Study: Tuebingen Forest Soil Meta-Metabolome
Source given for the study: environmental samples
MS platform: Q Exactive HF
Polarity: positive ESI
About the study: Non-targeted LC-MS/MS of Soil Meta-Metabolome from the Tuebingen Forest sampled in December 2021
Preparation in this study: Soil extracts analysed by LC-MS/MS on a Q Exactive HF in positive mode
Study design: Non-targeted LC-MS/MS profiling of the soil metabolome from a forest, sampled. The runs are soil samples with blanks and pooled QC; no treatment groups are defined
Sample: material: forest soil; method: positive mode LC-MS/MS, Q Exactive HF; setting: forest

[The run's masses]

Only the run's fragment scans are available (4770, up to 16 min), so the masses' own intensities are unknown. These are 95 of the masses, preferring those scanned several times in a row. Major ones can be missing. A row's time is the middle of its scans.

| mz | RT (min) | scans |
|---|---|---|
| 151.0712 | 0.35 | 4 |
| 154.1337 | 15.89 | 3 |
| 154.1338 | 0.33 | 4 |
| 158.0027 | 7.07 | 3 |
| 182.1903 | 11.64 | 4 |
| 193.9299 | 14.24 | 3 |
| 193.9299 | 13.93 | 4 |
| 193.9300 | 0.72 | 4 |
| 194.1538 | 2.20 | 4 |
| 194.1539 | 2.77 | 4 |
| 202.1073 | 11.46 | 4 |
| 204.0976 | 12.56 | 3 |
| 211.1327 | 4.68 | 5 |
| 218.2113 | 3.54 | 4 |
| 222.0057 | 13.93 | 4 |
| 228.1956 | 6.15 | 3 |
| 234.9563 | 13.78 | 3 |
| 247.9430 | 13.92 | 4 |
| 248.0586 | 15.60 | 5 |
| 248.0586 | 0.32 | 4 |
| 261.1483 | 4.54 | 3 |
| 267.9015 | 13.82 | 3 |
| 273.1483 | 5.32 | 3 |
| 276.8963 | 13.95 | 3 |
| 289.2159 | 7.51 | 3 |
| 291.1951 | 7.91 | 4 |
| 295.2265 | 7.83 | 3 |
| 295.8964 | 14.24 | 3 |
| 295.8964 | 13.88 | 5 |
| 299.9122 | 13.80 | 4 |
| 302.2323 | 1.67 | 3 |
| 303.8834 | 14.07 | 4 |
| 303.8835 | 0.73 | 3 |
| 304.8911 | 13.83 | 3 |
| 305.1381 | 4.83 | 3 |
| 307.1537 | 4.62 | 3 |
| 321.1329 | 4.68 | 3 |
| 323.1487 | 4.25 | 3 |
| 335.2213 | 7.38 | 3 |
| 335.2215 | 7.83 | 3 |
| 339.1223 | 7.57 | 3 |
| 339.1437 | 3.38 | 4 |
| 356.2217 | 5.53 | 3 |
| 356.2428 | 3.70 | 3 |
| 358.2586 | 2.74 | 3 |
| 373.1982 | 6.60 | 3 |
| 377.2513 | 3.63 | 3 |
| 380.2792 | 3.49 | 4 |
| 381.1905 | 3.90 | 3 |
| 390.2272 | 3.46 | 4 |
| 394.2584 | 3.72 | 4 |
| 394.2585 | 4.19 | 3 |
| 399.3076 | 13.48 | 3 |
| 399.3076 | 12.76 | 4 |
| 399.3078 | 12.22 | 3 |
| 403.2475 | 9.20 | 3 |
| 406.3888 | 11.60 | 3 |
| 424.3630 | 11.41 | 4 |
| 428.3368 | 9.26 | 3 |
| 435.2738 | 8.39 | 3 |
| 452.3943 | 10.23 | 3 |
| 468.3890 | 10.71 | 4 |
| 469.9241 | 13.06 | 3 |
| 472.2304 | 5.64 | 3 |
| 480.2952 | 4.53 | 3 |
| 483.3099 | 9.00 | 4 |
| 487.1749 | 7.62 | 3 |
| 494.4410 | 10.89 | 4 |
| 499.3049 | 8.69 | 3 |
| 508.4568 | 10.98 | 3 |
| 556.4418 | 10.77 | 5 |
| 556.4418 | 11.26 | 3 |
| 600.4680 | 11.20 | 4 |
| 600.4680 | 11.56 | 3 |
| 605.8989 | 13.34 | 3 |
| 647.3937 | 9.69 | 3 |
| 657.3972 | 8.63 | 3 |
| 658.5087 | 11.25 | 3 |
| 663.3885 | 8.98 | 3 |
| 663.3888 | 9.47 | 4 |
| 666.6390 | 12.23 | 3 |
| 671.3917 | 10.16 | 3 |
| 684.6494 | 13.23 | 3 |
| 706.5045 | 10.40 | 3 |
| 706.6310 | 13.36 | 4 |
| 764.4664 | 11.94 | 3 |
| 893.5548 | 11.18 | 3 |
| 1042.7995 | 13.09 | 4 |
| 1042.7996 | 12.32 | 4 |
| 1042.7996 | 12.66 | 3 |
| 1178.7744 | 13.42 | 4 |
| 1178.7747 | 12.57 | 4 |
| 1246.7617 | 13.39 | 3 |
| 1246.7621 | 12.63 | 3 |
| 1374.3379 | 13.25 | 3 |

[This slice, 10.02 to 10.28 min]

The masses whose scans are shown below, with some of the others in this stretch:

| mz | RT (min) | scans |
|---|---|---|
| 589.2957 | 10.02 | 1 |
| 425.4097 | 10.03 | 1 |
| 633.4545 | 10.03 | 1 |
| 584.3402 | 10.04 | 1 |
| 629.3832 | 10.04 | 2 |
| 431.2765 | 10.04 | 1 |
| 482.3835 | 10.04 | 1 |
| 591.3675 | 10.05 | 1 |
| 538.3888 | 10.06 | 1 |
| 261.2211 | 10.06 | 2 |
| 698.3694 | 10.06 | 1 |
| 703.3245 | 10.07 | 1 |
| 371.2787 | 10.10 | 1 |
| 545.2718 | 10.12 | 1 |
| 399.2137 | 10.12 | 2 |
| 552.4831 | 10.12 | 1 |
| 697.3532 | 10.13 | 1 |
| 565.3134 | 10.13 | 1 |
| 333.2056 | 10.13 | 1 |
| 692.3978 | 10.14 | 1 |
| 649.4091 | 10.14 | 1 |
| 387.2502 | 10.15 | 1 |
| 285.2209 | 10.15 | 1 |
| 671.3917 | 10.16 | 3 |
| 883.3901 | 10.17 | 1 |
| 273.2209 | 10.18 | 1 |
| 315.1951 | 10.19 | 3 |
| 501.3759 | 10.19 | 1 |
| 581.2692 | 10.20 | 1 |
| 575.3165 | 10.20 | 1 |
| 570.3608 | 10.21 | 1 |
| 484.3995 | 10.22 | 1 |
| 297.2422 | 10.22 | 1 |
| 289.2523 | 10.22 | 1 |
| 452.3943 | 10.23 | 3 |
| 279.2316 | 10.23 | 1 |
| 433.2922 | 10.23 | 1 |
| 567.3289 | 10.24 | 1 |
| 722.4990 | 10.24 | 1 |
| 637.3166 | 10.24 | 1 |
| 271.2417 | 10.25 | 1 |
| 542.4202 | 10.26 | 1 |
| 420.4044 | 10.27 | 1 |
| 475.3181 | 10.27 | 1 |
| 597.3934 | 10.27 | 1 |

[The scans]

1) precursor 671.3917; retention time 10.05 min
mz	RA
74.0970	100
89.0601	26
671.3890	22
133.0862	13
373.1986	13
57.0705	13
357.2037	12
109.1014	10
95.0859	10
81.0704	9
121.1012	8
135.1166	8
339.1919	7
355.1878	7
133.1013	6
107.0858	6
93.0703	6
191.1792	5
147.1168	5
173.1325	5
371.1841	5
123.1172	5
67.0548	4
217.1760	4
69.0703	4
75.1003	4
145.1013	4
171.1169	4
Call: Small ions: 109.1014 C8H13+, 107.0858 C8H11+, 95.0859 C7H11+, 93.0703 C7H9+, 89.0601 C4H9O2+, 81.0704 C6H9+.

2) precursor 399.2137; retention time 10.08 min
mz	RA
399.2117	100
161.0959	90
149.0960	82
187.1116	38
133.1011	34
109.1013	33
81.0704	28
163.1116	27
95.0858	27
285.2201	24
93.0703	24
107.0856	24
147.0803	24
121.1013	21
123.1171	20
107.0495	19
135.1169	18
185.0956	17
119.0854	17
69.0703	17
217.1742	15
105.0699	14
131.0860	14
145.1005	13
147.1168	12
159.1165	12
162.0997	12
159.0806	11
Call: Ranked ion formulas (unconfirmed): C17H36O8P+ 0.31. Small ions: 163.1116 C11H15O+, 123.1171 C9H15+, 119.0854 C9H11+, 109.1013 C8H13+, 107.0856 C8H11+, 107.0495 C7H7O+, 105.0699 C8H9+, 95.0858 C7H11+, 93.0703 C7H9+, 69.0703 C5H9+.

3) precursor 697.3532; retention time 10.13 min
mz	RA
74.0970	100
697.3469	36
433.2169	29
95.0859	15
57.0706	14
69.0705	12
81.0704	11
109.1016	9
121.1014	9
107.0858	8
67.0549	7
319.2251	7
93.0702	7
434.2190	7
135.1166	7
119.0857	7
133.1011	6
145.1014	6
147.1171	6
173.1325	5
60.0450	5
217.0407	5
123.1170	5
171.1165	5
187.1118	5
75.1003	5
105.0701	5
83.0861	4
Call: Small ions: 123.1170 C9H15+, 119.0857 C9H11+, 109.1016 C8H13+, 107.0858 C8H11+, 95.0859 C7H11+, 93.0702 C7H9+.

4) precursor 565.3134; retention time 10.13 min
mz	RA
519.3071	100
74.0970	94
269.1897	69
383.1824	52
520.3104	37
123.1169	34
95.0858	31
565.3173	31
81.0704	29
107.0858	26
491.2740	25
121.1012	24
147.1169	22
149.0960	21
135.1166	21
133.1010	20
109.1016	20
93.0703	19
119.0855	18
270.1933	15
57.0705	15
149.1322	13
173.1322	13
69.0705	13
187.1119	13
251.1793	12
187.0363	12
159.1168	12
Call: Small ions: 149.1322 C11H17+, 123.1169 C9H15+, 119.0855 C9H11+, 109.1016 C8H13+, 107.0858 C8H11+, 95.0858 C7H11+, 93.0703 C7H9+.

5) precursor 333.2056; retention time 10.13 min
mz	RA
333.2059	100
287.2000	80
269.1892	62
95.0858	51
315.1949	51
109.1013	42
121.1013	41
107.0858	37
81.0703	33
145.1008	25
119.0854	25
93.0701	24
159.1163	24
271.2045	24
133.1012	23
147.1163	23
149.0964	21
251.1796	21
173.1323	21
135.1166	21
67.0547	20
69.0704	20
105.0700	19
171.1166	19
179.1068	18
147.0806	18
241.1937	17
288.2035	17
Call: C20H29O4+; most likely C20H28O4 as [M+H]+. No structure assigned. (p = 0.92).
Peak formulas, by exact mass: 333.2059 = precursor; 315.1949 = C20H27O3+ (H2O lost); 287.2000 = C19H27O2+ (CH2O2 lost); 269.1892 = C19H25O+ (CH2O2 + H2O lost); 251.1796 = C19H23+; 179.1068 = C11H15O2+ (C9H14O2 lost); 147.0806 = C10H11O+ (C10H18O3 lost); 119.0854 = C9H11+; 109.1013 = C8H13+; 107.0858 = C8H11+; 105.0700 = C8H9+; 95.0858 = C7H11+; 93.0701 = C7H9+; 81.0703 = C6H9+; 69.0704 = C5H9+; 67.0547 = C5H7+

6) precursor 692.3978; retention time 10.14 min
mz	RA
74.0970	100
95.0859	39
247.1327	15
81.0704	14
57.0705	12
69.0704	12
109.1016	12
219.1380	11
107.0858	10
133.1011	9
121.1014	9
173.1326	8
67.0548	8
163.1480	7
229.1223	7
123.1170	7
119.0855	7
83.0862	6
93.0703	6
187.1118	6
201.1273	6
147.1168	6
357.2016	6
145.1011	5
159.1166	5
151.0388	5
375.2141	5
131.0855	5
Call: Small ions: 163.1480 C12H19+, 123.1170 C9H15+, 119.0855 C9H11+, 109.1016 C8H13+, 107.0858 C8H11+, 95.0859 C7H11+, 93.0703 C7H9+.

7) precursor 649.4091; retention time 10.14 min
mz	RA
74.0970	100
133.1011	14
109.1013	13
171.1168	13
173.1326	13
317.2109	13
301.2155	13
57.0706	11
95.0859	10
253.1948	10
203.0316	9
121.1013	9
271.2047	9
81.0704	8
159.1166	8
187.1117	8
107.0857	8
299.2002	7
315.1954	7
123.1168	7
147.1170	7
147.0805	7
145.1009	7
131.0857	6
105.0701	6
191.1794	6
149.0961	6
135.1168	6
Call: Small ions: 123.1168 C9H15+, 109.1013 C8H13+, 107.0857 C8H11+, 105.0701 C8H9+, 95.0859 C7H11+, 81.0704 C6H9+.

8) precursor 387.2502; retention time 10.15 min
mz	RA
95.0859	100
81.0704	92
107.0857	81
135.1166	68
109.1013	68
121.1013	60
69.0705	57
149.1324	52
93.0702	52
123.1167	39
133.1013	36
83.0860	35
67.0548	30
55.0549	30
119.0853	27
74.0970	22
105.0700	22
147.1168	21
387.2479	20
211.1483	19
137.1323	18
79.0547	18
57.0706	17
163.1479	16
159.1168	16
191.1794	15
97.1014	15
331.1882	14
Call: C22H36NaO4+; most likely C22H36O4 as [M+Na]+. No structure assigned. (p = 0.95).
Peak formulas, by exact mass: 387.2479 = precursor; 331.1882 = C18H28NaO4+ (C4H8 lost); 211.1483 = C16H19+; 191.1794 = C14H23+ (C8H13NaO4 lost); 163.1479 = C12H19+; 149.1324 = C11H17+; 137.1323 = C10H17+; 123.1167 = C9H15+; 119.0853 = C9H11+; 109.1013 = C8H13+; 107.0857 = C8H11+; 105.0700 = C8H9+; 97.1014 = C7H13+; 95.0859 = C7H11+; 93.0702 = C7H9+; 83.0860 = C6H11+; 81.0704 = C6H9+; 79.0547 = C6H7+; 69.0705 = C5H9+; 67.0548 = C5H7+; 57.0706 = C4H9+; 55.0549 = C4H7+

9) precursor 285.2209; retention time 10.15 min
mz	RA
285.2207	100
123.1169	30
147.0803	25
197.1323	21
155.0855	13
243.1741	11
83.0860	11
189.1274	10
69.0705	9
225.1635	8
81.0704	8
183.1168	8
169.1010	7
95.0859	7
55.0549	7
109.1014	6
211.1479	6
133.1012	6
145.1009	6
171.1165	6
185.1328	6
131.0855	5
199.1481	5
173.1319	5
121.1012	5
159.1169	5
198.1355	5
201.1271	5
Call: Ion formula C20H29O+; adduct and structure open. (p = 1.00). Likely class: Prenol lipids.
Peak formulas, by exact mass: 285.2207 = precursor; 243.1741 = C17H23O+ (C3H6 lost); 225.1635 = C17H21+ (C3H8O lost); 211.1479 = C16H19+ (C4H10O lost); 201.1271 = C14H17O+ (C6H12 lost); 199.1481 = C15H19+ (C5H10O lost); 197.1323 = C15H17+ (C5H12O lost); 189.1274 = C13H17O+ (C7H12 lost); 185.1328 = C14H17+ (C6H12O lost); 183.1168 = C14H15+ (C6H14O lost); 169.1010 = C13H13+ (C7H16O lost); 155.0855 = C12H11+ (C8H18O lost); 147.0803 = C10H11O+ (C10H18 lost); 123.1169 = C9H15+ (C11H14O lost); 109.1014 = C8H13+ (C12H16O lost); 95.0859 = C7H11+ (C13H18O lost); 83.0860 = C6H11+; 81.0704 = C6H9+; 69.0705 = C5H9+; 55.0549 = C4H7+

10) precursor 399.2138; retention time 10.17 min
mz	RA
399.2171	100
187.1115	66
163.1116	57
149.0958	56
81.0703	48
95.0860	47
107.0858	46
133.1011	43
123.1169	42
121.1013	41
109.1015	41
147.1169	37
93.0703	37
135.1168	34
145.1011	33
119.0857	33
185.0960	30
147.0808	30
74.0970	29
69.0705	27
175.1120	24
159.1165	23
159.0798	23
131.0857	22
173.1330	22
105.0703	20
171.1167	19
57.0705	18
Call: C22H32NaO5+; most likely C22H32O5 as [M+Na]+. No structure assigned. (p = 0.95).
Peak formulas, by exact mass: 399.2171 = precursor; 187.1115 = C13H15O+; 185.0960 = C13H13O+; 175.1120 = C12H15O+; 163.1116 = C11H15O+; 159.0798 = C11H11O+; 147.0808 = C10H11O+; 123.1169 = C9H15+; 119.0857 = C9H11+; 109.1015 = C8H13+; 107.0858 = C8H11+; 105.0703 = C8H9+; 95.0860 = C7H11+; 93.0703 = C7H9+; 81.0703 = C6H9+; 69.0705 = C5H9+; 57.0705 = C4H9+

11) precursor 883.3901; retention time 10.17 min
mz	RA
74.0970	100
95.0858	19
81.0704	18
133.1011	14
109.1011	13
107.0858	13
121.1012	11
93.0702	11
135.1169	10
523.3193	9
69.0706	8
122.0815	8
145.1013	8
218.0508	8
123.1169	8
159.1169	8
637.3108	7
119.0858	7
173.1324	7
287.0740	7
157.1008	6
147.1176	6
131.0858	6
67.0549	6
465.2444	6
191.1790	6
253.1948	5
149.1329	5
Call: Small ions: 157.1008 C12H13+, 149.1329 C11H17+, 123.1169 C9H15+, 122.0815 C4H12NO3+, 119.0858 C9H11+, 109.1011 C8H13+, 107.0858 C8H11+, 95.0858 C7H11+, 93.0702 C7H9+.

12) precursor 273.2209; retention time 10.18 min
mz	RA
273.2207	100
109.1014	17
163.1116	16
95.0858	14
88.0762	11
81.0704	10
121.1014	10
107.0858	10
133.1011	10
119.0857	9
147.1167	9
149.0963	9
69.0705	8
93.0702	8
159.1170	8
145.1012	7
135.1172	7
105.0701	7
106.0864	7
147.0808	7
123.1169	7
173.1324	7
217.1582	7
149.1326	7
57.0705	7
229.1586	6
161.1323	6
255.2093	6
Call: Losses from the precursor: C4H8 to 217.1582. Small ions: 163.1116 C11H15O+, 161.1323 C12H17+, 149.1326 C11H17+, 123.1169 C9H15+, 119.0857 C9H11+, 109.1014 C8H13+, 107.0858 C8H11+, 105.0701 C8H9+, 95.0858 C7H11+, 93.0702 C7H9+.

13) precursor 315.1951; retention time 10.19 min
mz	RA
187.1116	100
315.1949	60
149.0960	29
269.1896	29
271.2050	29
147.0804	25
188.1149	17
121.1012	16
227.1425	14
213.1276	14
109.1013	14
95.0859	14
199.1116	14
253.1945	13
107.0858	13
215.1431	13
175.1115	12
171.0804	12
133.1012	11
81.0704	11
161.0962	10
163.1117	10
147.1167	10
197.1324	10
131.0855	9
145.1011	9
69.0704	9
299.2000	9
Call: Ion formula C20H27O3+; adduct and structure open. (p = 1.00). Likely class: Prenol lipids.
Peak formulas, by exact mass: 315.1949 = precursor; 271.2050 = C19H27O+ (CO2 lost); 269.1896 = C19H25O+ (CH2O2 lost); 253.1945 = C19H25+ (CH2O3 lost); 227.1425 = C16H19O+ (C4H8O2 lost); 215.1431 = C15H19O+ (C5H8O2 lost); 213.1276 = C15H17O+ (C5H10O2 lost); 199.1116 = C14H15O+ (C6H12O2 lost); 197.1324 = C15H17+ (C5H10O3 lost); 187.1116 = C13H15O+ (C7H12O2 lost); 175.1115 = C12H15O+ (C8H12O2 lost); 171.0804 = C12H11O+ (C8H16O2 lost); 163.1117 = C11H15O+ (C9H12O2 lost); 161.0962 = C11H13O+ (C9H14O2 lost); 147.0804 = C10H11O+ (C10H16O2 lost); 109.1013 = C8H13+; 107.0858 = C8H11+; 95.0859 = C7H11+; 81.0704 = C6H9+; 69.0704 = C5H9+

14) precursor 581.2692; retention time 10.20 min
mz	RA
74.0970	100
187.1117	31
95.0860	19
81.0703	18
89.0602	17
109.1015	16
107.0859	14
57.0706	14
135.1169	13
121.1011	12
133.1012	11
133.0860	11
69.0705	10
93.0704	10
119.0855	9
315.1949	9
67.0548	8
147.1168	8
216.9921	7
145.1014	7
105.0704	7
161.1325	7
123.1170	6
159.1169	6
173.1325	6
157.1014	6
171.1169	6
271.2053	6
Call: Small ions: 161.1325 C12H17+, 157.1014 C12H13+, 123.1170 C9H15+, 119.0855 C9H11+, 109.1015 C8H13+, 107.0859 C8H11+, 95.0860 C7H11+, 93.0704 C7H9+, 89.0602 C4H9O2+, 81.0703 C6H9+.

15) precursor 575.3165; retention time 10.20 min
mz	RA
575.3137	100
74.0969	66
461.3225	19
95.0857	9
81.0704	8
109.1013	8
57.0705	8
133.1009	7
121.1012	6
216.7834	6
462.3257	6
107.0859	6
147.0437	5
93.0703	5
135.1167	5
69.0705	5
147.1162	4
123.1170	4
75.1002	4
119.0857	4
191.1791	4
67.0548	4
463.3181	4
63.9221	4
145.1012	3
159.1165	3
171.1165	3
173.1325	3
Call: Ranked ion formulas (unconfirmed): C27H47N2O11+ 0.21. Small ions: 123.1170 C9H15+, 119.0857 C9H11+, 109.1013 C8H13+, 107.0859 C8H11+, 95.0857 C7H11+, 93.0703 C7H9+, 81.0704 C6H9+, 74.0969 C4H12N+.

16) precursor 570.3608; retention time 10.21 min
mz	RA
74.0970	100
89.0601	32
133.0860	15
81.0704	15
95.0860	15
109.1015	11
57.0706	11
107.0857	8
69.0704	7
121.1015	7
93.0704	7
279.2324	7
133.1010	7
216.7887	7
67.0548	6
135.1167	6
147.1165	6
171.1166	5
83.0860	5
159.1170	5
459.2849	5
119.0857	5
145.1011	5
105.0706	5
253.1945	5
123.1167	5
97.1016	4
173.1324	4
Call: Small ions: 109.1015 C8H13+, 107.0857 C8H11+, 95.0860 C7H11+, 93.0704 C7H9+, 89.0601 C4H9O2+, 83.0860 C6H11+, 69.0704 C5H9+.

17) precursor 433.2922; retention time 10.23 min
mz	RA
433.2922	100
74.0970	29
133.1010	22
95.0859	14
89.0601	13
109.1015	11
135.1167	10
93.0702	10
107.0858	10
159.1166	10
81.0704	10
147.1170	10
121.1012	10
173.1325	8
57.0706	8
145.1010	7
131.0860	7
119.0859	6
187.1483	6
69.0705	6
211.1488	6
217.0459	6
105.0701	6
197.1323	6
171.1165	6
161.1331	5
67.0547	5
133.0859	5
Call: Small ions: 119.0859 C9H11+, 109.1015 C8H13+, 107.0858 C8H11+, 105.0701 C8H9+, 95.0859 C7H11+, 93.0702 C7H9+, 89.0601 C4H9O2+, 67.0547 C5H7+.

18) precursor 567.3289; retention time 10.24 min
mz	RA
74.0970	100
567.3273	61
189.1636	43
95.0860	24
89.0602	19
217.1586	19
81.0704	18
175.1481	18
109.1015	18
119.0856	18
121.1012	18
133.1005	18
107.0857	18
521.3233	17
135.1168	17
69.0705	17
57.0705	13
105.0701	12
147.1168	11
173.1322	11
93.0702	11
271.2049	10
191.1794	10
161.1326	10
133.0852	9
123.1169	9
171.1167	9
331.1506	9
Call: Ion formula probably C32H48NaO7+. This ion alone may not settle the call. (p = 0.70).
Peak formulas, by exact mass: 567.3273 = precursor; 521.3233 = C31H46NaO5+ (CH2O2 lost); 271.2049 = C19H27O+; 217.1586 = C15H21O+; 191.1794 = C14H23+; 189.1636 = C14H21+; 175.1481 = C13H19+; 161.1326 = C12H17+; 123.1169 = C9H15+; 119.0856 = C9H11+; 109.1015 = C8H13+; 107.0857 = C8H11+; 105.0701 = C8H9+; 95.0860 = C7H11+; 93.0702 = C7H9+; 81.0704 = C6H9+; 69.0705 = C5H9+; 57.0705 = C4H9+

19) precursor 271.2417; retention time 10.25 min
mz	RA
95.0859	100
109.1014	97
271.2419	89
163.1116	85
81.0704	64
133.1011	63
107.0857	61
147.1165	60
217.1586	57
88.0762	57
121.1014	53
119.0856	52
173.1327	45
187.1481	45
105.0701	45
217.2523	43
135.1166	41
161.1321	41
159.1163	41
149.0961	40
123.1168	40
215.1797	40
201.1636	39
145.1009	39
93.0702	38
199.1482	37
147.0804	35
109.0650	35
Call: Losses from the precursor: C4H8 to 215.1797. Small ions: 161.1321 C12H17+, 123.1168 C9H15+, 119.0856 C9H11+, 109.1014 C8H13+, 107.0857 C8H11+, 105.0701 C8H9+, 95.0859 C7H11+, 93.0702 C7H9+.

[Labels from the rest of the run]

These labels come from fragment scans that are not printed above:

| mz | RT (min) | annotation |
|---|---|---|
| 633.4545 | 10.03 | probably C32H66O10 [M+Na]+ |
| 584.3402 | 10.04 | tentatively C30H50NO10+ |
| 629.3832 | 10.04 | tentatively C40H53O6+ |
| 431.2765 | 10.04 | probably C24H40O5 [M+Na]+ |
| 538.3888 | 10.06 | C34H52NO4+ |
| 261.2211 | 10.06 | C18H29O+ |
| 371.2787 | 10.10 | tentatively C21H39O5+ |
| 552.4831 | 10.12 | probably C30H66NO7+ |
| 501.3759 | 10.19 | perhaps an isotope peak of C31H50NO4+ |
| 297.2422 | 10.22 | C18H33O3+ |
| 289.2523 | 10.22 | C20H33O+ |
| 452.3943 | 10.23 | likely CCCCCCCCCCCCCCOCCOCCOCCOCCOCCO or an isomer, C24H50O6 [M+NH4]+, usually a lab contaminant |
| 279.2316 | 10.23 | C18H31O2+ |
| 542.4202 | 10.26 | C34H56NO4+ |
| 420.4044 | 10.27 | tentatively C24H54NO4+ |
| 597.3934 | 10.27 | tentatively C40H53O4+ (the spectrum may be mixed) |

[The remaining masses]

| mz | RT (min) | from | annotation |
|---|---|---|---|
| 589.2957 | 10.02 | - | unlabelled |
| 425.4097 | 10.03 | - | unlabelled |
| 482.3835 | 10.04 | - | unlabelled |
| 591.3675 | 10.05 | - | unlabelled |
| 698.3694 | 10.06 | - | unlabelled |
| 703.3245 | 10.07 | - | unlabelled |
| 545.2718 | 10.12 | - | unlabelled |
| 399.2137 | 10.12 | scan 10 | probably C22H32O5 [M+Na]+ |
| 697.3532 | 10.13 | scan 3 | unlabelled |
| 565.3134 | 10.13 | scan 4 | unlabelled |
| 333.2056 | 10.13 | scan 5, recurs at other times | probably C20H28O4 [M+H]+ (perhaps background, or a peak's tail) |
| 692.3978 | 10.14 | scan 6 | unlabelled |
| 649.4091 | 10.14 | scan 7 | unlabelled |
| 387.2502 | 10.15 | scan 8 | probably C22H36O4 [M+Na]+ |
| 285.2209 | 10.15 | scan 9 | C20H29O+ |
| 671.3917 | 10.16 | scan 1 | unlabelled |
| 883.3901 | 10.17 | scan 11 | unlabelled |
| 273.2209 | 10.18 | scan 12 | unlabelled |
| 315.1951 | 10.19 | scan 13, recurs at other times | C20H27O3+ (perhaps background, or a peak's tail) |
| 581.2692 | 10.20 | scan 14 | unlabelled |
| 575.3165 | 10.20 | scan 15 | unlabelled |
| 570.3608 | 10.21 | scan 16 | unlabelled |
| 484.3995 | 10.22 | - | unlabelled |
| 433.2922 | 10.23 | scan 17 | unlabelled |
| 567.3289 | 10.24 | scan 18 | tentatively C32H48NaO7+ |
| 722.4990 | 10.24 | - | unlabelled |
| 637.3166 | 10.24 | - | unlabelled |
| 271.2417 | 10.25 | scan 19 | unlabelled |
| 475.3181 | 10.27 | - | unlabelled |